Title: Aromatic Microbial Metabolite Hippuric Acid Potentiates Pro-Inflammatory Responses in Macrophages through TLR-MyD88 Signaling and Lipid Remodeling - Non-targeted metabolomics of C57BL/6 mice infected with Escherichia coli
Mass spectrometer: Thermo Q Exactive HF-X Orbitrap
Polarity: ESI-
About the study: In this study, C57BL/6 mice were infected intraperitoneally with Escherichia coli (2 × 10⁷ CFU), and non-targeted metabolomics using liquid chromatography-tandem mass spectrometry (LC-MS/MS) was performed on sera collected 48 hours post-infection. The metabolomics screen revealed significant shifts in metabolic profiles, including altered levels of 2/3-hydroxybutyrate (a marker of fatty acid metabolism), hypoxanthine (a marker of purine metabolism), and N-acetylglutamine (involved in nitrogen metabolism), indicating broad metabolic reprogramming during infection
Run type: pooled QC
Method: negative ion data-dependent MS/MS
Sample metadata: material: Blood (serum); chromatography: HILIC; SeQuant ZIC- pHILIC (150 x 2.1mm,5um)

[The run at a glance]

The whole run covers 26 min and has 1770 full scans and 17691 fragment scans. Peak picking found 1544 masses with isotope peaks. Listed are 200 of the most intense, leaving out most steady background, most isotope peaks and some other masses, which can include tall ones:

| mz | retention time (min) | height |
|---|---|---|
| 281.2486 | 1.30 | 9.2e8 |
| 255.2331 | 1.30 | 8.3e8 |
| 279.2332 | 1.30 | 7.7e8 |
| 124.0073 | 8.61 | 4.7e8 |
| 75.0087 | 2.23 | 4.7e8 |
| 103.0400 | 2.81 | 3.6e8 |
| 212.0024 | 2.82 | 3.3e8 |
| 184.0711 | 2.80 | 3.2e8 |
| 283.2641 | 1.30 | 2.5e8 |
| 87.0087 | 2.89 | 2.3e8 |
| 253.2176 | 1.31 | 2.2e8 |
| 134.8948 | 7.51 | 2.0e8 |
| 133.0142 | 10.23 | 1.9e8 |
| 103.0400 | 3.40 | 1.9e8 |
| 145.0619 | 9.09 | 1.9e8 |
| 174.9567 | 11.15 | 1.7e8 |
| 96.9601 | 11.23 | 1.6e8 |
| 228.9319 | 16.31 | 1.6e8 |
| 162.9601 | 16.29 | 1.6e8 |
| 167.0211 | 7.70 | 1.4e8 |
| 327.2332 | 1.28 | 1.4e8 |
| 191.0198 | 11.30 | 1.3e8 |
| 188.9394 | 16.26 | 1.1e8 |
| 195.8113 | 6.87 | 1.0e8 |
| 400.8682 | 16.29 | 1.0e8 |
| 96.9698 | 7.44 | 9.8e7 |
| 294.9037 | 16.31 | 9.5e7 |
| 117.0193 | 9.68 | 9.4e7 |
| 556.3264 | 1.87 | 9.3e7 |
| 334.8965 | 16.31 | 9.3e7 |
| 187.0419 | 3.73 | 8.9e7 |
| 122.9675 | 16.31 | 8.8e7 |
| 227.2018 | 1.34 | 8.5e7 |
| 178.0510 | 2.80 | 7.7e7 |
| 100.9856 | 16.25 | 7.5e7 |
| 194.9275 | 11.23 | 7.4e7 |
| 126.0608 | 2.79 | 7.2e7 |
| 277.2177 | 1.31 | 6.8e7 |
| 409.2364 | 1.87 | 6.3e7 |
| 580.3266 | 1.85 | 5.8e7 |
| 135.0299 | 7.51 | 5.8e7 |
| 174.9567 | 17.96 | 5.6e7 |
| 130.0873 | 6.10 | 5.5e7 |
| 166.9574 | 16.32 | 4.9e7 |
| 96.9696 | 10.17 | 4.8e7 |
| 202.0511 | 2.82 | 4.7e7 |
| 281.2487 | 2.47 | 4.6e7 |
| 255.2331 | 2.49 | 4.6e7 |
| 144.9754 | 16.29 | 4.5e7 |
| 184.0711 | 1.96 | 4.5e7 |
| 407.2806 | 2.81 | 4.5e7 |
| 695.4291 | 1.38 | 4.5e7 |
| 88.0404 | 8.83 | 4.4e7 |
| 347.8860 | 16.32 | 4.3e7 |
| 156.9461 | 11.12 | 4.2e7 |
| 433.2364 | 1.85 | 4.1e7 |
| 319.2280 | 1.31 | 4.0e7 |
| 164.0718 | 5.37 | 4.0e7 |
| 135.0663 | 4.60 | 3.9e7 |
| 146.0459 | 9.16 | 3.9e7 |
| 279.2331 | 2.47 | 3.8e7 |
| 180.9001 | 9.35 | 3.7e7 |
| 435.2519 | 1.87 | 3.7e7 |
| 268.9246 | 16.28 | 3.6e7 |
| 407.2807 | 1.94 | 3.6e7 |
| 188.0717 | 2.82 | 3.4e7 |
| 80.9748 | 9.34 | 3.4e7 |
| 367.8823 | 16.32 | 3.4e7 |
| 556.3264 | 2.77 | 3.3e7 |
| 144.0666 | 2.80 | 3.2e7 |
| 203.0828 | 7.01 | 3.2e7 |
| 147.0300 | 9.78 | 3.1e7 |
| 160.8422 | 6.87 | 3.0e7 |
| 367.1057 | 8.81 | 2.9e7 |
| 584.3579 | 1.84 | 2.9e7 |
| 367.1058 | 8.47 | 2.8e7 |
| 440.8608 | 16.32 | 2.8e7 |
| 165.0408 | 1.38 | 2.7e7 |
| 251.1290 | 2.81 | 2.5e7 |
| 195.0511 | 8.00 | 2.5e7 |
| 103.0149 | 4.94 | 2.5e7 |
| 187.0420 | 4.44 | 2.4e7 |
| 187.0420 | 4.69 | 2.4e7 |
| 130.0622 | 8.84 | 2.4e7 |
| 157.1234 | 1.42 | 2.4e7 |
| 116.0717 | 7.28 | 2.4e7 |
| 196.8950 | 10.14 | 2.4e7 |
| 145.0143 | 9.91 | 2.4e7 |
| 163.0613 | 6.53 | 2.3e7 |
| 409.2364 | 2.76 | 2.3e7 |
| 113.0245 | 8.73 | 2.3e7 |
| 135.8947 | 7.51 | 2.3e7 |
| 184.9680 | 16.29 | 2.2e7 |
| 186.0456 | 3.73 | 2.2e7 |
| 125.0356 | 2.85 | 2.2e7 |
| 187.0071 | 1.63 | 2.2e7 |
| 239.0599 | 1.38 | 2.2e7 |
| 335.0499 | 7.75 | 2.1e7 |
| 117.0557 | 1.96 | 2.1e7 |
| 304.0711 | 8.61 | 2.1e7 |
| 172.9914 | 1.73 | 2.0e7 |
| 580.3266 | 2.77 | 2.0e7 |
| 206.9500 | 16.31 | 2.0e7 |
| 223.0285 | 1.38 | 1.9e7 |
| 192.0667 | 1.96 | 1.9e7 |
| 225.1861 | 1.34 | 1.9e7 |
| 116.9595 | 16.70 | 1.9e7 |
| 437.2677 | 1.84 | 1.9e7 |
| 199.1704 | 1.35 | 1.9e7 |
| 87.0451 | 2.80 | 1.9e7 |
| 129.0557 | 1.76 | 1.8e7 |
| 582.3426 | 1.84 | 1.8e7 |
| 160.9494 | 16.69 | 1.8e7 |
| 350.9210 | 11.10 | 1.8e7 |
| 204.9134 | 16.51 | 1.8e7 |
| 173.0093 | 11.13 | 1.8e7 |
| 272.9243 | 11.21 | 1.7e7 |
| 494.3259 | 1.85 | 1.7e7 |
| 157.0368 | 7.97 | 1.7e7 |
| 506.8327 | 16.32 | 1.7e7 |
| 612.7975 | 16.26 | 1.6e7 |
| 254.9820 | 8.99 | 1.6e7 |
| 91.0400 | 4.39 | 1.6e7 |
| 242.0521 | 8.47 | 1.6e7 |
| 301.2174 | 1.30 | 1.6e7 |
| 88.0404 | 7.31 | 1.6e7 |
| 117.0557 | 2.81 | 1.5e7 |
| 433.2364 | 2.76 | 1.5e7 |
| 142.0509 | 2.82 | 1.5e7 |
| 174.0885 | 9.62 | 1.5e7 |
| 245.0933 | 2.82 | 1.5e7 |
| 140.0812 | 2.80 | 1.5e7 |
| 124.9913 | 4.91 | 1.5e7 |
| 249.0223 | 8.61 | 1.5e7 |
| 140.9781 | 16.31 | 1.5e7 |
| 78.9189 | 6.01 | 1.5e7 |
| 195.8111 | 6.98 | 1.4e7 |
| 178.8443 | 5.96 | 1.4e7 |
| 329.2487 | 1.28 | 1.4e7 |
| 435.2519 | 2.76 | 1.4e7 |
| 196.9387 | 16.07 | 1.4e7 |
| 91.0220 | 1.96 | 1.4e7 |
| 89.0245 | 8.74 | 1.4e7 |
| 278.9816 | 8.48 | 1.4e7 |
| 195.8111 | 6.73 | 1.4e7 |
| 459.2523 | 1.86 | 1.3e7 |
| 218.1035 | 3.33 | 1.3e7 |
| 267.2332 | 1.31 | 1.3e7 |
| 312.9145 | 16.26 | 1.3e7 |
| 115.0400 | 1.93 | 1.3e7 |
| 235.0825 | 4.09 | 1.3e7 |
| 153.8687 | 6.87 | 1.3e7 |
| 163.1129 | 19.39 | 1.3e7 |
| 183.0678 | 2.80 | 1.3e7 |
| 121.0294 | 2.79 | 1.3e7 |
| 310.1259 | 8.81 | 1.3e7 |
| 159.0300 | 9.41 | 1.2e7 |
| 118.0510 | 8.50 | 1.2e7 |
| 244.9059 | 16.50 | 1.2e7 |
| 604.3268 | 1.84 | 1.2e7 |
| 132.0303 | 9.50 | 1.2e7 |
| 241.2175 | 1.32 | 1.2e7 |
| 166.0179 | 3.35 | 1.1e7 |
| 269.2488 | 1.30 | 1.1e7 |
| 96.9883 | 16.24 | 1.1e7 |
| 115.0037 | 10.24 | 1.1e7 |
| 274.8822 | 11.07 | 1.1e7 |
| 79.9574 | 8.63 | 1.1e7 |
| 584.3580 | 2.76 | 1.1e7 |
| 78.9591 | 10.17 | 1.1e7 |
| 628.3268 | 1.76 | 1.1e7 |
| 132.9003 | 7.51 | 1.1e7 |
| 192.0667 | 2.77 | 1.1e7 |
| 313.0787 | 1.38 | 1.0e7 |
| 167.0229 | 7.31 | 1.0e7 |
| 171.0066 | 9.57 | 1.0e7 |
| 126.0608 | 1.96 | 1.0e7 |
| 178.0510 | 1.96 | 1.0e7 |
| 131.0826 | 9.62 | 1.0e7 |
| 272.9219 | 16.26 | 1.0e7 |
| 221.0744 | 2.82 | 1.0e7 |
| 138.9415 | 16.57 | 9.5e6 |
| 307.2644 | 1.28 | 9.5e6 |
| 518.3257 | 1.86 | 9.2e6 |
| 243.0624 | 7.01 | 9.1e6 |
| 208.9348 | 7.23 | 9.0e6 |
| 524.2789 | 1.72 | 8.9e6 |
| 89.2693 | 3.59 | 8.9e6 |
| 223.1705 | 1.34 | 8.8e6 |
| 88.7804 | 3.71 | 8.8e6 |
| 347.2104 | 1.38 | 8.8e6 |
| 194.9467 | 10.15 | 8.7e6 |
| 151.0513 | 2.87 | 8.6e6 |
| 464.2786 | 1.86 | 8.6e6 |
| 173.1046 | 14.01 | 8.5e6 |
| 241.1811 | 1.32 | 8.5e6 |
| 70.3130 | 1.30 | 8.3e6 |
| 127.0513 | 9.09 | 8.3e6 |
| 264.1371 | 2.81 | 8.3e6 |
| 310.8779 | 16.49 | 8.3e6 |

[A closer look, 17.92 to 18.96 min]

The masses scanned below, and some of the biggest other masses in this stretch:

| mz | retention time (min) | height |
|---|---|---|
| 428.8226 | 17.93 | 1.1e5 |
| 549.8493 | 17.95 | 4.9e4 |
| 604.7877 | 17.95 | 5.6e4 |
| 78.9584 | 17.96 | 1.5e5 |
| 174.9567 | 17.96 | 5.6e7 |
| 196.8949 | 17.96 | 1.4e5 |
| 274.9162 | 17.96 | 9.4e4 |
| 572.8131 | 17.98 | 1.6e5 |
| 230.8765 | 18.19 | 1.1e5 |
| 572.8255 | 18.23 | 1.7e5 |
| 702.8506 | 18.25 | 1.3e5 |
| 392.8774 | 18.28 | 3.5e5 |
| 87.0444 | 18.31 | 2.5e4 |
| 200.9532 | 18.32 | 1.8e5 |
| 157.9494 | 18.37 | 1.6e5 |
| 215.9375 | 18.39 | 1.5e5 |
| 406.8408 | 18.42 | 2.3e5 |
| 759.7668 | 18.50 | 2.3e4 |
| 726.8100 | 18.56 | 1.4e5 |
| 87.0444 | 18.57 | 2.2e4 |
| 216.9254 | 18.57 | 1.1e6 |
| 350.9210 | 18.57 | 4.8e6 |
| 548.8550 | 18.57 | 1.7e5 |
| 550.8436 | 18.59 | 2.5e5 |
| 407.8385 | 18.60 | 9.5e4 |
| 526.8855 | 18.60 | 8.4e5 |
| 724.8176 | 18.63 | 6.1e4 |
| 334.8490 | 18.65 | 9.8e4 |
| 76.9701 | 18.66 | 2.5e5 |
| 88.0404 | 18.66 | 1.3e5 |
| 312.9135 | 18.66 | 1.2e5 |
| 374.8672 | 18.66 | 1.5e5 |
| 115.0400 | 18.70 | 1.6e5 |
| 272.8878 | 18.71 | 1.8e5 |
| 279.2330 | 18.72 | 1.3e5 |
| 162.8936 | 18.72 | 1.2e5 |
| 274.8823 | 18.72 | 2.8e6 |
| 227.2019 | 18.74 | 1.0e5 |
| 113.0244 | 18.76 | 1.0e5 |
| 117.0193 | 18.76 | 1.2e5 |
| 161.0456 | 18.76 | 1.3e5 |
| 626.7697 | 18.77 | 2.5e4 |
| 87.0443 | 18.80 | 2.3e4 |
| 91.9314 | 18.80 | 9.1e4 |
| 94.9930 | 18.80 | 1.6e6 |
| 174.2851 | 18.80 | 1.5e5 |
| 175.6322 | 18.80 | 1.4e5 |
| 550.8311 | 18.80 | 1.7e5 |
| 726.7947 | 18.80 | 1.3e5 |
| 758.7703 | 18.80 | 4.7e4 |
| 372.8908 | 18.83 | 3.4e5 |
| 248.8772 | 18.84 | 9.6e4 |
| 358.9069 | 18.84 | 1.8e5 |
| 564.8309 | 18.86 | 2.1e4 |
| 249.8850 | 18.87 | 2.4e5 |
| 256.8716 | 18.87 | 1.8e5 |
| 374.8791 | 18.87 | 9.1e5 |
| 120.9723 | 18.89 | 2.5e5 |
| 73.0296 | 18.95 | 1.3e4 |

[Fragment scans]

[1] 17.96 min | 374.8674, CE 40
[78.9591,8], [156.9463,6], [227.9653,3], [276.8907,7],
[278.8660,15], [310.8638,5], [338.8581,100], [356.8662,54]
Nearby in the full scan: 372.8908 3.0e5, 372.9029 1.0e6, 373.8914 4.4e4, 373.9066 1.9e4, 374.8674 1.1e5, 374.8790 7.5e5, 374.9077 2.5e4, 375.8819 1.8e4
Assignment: Likely inorganic or metal-containing ion. Confidence 0.80. The spectrum may be mixed.

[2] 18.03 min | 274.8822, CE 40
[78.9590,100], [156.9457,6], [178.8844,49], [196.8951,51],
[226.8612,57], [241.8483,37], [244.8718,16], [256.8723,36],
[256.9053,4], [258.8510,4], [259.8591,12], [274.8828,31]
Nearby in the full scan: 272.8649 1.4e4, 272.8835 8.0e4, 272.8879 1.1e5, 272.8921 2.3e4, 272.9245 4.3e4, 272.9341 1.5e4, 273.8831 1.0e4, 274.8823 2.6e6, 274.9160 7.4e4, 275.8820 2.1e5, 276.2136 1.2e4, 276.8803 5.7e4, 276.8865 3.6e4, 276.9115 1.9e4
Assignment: Likely inorganic or metal-containing ion. Confidence 0.80.

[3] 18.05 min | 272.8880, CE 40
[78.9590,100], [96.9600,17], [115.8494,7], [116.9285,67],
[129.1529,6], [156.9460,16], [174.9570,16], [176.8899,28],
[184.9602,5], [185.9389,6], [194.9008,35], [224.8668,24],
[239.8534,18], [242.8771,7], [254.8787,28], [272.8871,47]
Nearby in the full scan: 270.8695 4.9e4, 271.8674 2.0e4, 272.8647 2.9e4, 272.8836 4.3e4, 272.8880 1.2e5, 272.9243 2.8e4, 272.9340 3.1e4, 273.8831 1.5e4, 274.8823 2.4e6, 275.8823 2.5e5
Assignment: Likely inorganic or metal-containing ion. Confidence 0.80. The spectrum may be mixed.

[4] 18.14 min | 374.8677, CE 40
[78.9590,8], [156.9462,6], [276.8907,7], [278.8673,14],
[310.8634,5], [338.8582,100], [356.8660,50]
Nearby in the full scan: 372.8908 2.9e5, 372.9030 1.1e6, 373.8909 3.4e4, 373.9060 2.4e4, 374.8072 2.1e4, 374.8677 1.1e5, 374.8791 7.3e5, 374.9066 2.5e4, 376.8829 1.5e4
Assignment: Likely inorganic or metal-containing ion. Confidence 0.80. The spectrum may be mixed.

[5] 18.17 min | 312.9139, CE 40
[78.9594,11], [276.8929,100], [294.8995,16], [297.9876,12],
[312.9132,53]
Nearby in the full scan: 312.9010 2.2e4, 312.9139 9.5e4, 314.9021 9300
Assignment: Likely inorganic or metal-containing ion. Confidence 0.80.

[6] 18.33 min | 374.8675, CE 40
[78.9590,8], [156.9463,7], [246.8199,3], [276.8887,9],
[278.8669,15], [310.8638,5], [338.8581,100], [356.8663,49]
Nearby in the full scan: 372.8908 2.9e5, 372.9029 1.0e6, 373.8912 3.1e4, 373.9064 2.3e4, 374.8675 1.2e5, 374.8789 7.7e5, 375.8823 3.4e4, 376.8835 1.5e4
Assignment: Likely inorganic or metal-containing ion. Confidence 0.80. The spectrum may be mixed.

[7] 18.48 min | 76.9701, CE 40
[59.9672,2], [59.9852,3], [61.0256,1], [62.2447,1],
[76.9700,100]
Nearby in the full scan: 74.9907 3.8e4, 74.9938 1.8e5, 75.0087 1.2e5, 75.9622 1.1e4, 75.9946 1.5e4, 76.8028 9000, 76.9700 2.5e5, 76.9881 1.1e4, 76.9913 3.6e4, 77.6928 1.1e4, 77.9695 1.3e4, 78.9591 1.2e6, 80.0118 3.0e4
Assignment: Likely inorganic or metal-containing ion. This scan alone may not settle the call. Confidence 0.78.

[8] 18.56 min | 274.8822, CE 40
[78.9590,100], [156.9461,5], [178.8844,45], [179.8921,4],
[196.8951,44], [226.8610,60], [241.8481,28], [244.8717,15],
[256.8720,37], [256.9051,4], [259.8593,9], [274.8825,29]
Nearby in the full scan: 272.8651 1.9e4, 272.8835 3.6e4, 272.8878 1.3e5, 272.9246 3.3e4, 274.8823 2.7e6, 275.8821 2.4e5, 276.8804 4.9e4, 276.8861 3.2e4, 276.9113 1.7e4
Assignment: Likely inorganic or metal-containing ion. Confidence 0.80.

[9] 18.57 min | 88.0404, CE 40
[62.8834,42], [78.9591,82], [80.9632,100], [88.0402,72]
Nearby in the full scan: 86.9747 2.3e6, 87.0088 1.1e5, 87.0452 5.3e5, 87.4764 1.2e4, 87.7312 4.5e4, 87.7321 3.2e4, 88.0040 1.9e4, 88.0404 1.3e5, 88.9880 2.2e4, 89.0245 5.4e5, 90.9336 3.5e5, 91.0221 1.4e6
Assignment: Tentative composition C3H6NO2-. This scan alone may not settle the call. Some main peaks are unassigned, so the spectrum may be mixed.

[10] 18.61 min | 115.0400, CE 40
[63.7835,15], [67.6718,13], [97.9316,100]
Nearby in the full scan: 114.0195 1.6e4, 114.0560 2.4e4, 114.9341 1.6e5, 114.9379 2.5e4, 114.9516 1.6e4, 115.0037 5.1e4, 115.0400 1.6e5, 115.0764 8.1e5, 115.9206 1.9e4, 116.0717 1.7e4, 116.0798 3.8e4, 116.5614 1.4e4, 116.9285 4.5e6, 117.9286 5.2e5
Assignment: The ion is C5H7O3-. This scan alone may not settle the call. The spectrum may be mixed.

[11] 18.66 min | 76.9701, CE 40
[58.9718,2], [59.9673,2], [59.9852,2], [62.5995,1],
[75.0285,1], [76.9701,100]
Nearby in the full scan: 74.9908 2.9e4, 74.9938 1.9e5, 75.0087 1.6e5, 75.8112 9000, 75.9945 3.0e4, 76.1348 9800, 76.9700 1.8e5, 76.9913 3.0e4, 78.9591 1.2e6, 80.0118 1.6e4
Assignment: Likely inorganic or metal-containing ion. Confidence 0.80.

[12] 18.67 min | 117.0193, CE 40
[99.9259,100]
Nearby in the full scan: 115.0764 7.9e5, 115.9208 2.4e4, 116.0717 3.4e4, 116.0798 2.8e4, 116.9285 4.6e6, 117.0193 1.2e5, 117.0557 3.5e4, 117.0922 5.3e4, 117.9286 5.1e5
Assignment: The ion is C4H5O4-. The spectrum may be mixed.

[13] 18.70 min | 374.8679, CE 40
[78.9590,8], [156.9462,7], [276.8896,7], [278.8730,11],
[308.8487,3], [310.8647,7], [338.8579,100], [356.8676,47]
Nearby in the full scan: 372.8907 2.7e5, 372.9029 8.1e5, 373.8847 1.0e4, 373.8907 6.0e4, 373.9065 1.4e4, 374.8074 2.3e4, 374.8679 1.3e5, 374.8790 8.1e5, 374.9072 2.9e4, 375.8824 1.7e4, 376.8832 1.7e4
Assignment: Likely inorganic or metal-containing ion. Confidence 0.80. The spectrum may be mixed.

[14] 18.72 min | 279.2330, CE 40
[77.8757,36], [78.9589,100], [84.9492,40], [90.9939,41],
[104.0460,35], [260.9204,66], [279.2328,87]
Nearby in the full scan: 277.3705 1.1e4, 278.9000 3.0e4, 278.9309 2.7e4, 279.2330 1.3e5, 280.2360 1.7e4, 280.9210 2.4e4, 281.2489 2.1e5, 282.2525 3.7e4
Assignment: Tentative composition C18H31O2-. Some main peaks are unassigned, so the spectrum may be mixed.

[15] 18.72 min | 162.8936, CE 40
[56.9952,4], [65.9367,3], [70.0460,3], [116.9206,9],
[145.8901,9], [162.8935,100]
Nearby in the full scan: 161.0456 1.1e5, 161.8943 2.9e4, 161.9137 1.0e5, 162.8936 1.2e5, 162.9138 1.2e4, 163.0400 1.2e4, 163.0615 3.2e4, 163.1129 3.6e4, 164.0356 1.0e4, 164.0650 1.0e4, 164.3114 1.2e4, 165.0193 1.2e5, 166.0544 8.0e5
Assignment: Likely inorganic or metal-containing ion. Confidence 0.65.

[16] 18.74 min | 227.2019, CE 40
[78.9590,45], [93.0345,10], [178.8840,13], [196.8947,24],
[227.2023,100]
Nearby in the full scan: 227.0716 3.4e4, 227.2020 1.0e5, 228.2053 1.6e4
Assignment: Tentative composition C14H27O2-.

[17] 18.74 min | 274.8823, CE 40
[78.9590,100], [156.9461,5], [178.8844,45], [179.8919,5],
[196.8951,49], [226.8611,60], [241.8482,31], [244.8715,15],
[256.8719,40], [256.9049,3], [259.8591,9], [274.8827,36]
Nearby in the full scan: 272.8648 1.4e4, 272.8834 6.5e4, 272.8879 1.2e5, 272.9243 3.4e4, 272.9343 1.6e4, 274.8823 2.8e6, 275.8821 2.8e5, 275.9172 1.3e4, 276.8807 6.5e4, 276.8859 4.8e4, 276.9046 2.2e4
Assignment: Likely inorganic or metal-containing ion. Confidence 0.80.

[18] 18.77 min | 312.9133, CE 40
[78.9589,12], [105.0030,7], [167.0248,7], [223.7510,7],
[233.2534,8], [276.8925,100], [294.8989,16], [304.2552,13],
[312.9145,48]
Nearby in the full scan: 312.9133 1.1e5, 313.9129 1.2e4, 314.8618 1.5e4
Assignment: Likely inorganic or metal-containing ion. Confidence 0.80.

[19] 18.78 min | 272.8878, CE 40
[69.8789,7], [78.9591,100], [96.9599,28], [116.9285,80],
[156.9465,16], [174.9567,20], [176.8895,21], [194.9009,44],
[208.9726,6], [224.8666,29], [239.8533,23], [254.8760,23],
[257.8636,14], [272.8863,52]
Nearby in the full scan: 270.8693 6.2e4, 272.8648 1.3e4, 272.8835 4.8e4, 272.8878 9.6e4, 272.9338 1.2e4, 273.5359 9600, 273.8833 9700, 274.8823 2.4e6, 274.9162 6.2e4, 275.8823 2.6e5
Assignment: Likely inorganic or metal-containing ion. Confidence 0.80.

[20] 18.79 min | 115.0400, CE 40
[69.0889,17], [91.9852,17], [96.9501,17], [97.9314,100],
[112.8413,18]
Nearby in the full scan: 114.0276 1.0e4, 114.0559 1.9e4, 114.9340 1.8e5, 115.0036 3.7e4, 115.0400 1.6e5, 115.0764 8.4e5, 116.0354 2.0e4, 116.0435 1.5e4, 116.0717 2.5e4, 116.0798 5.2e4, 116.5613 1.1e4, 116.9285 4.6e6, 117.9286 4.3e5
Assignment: Tentative composition C5H7O3-. The spectrum may be mixed.

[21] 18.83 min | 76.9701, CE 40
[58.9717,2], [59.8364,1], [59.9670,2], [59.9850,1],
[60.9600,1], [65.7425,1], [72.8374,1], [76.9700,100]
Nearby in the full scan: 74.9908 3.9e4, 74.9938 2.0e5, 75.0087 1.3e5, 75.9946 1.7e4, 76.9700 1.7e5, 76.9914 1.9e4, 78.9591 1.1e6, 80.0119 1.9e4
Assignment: Likely inorganic or metal-containing ion. Confidence 0.80.

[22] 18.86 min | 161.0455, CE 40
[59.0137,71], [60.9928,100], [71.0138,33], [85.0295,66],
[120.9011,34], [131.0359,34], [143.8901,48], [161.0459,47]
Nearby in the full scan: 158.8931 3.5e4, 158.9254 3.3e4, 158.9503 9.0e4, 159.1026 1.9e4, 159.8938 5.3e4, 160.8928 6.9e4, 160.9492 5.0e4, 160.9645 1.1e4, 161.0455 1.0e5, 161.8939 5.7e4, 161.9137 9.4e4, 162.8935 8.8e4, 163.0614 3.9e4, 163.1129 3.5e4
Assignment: The ion is C6H9O5-. Confidence 0.99.
Annotated peaks:
m/z 59.0137 C2H3O2-
m/z 60.9928 CHO3-
m/z 71.0138 C3H3O2- (C3H6O3 lost)
m/z 85.0295 C4H5O2- (C2H4O3 lost)
m/z 131.0359 C5H7O4- (CH2O lost)
m/z 161.0459 C6H9O5- precursor

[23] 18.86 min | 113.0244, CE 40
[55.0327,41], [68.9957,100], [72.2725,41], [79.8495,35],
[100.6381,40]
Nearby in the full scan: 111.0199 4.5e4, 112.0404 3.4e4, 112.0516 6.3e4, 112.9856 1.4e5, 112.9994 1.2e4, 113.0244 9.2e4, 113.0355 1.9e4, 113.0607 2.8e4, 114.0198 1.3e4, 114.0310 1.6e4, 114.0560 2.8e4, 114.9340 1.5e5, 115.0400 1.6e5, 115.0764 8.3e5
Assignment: Tentative composition C5H5O3-. This scan alone may not settle the call. Some main peaks are unassigned, so the spectrum may be mixed. The spectrum may be mixed.

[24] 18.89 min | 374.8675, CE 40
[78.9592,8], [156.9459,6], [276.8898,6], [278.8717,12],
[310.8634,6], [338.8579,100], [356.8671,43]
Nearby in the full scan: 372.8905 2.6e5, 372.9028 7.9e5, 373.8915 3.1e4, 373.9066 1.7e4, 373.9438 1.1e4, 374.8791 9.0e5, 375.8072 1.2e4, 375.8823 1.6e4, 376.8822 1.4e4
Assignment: Likely inorganic or metal-containing ion. Confidence 0.80. The spectrum may be mixed.

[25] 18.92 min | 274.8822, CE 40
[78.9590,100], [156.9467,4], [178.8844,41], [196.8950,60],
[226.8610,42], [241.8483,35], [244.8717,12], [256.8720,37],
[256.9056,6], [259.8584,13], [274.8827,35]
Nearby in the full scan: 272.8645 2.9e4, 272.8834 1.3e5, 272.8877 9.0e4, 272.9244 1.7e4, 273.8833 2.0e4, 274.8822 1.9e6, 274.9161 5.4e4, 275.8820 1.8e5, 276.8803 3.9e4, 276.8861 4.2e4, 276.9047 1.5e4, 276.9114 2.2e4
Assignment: Likely inorganic or metal-containing ion. Confidence 0.80.

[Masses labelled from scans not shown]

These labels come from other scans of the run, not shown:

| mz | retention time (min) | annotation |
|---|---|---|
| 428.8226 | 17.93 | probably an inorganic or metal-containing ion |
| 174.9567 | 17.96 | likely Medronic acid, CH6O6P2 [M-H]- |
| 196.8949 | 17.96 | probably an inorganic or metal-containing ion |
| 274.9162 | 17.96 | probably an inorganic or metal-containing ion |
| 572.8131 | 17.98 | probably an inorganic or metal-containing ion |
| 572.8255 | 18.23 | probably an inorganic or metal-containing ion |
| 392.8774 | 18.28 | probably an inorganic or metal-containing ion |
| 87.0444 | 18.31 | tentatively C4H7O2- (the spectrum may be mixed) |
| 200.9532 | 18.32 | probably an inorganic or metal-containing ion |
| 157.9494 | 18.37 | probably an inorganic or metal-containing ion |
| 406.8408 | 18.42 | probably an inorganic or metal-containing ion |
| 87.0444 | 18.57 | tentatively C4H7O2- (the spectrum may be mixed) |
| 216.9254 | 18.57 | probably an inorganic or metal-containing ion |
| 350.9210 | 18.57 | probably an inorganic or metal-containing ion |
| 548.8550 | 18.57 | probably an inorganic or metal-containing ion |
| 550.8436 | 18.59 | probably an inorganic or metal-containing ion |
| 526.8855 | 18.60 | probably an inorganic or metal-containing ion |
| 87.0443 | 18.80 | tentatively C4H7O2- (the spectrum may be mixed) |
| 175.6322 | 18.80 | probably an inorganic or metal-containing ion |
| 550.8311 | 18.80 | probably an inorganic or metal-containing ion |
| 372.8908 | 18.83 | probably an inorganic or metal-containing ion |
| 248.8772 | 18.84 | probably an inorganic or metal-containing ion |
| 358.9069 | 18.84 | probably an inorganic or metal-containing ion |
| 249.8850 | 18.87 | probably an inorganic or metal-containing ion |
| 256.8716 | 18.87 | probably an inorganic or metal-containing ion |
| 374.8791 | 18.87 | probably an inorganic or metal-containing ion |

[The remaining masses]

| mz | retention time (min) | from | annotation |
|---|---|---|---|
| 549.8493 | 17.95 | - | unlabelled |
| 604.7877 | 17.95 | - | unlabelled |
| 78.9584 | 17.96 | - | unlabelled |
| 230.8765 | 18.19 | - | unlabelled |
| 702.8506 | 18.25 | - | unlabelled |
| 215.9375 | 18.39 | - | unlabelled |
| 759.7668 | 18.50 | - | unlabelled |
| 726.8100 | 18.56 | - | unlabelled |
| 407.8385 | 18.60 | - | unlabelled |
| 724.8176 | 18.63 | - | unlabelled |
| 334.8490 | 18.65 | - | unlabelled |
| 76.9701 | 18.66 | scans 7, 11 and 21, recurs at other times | probably an inorganic or metal-containing ion (perhaps background, or a peak's tail) |
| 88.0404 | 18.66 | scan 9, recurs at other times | tentatively C3H6NO2- (the spectrum may be mixed) (perhaps background, or a peak's tail) |
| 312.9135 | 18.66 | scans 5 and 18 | probably an inorganic or metal-containing ion |
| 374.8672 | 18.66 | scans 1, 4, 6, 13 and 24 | probably an inorganic or metal-containing ion |
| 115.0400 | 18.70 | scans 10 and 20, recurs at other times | probably C5H7O3- (the spectrum may be mixed) (perhaps background, or a peak's tail) |
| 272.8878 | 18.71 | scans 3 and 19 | probably an inorganic or metal-containing ion |
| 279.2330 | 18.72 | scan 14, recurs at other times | tentatively C18H31O2- (the spectrum may be mixed) (perhaps background, or a peak's tail) |
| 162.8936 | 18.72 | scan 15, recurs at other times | probably an inorganic or metal-containing ion (perhaps background, or a peak's tail) |
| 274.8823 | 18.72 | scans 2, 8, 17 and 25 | probably an inorganic or metal-containing ion |
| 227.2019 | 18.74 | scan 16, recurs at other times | tentatively C14H27O2- (perhaps background, or a peak's tail) |
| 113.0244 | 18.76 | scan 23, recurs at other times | tentatively C5H5O3- (the spectrum may be mixed) (perhaps background, or a peak's tail) |
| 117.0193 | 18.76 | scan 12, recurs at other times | probably C4H5O4- (the spectrum may be mixed) (perhaps background, or a peak's tail) |
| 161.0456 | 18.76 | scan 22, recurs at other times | C6H9O5- (perhaps background, or a peak's tail) |
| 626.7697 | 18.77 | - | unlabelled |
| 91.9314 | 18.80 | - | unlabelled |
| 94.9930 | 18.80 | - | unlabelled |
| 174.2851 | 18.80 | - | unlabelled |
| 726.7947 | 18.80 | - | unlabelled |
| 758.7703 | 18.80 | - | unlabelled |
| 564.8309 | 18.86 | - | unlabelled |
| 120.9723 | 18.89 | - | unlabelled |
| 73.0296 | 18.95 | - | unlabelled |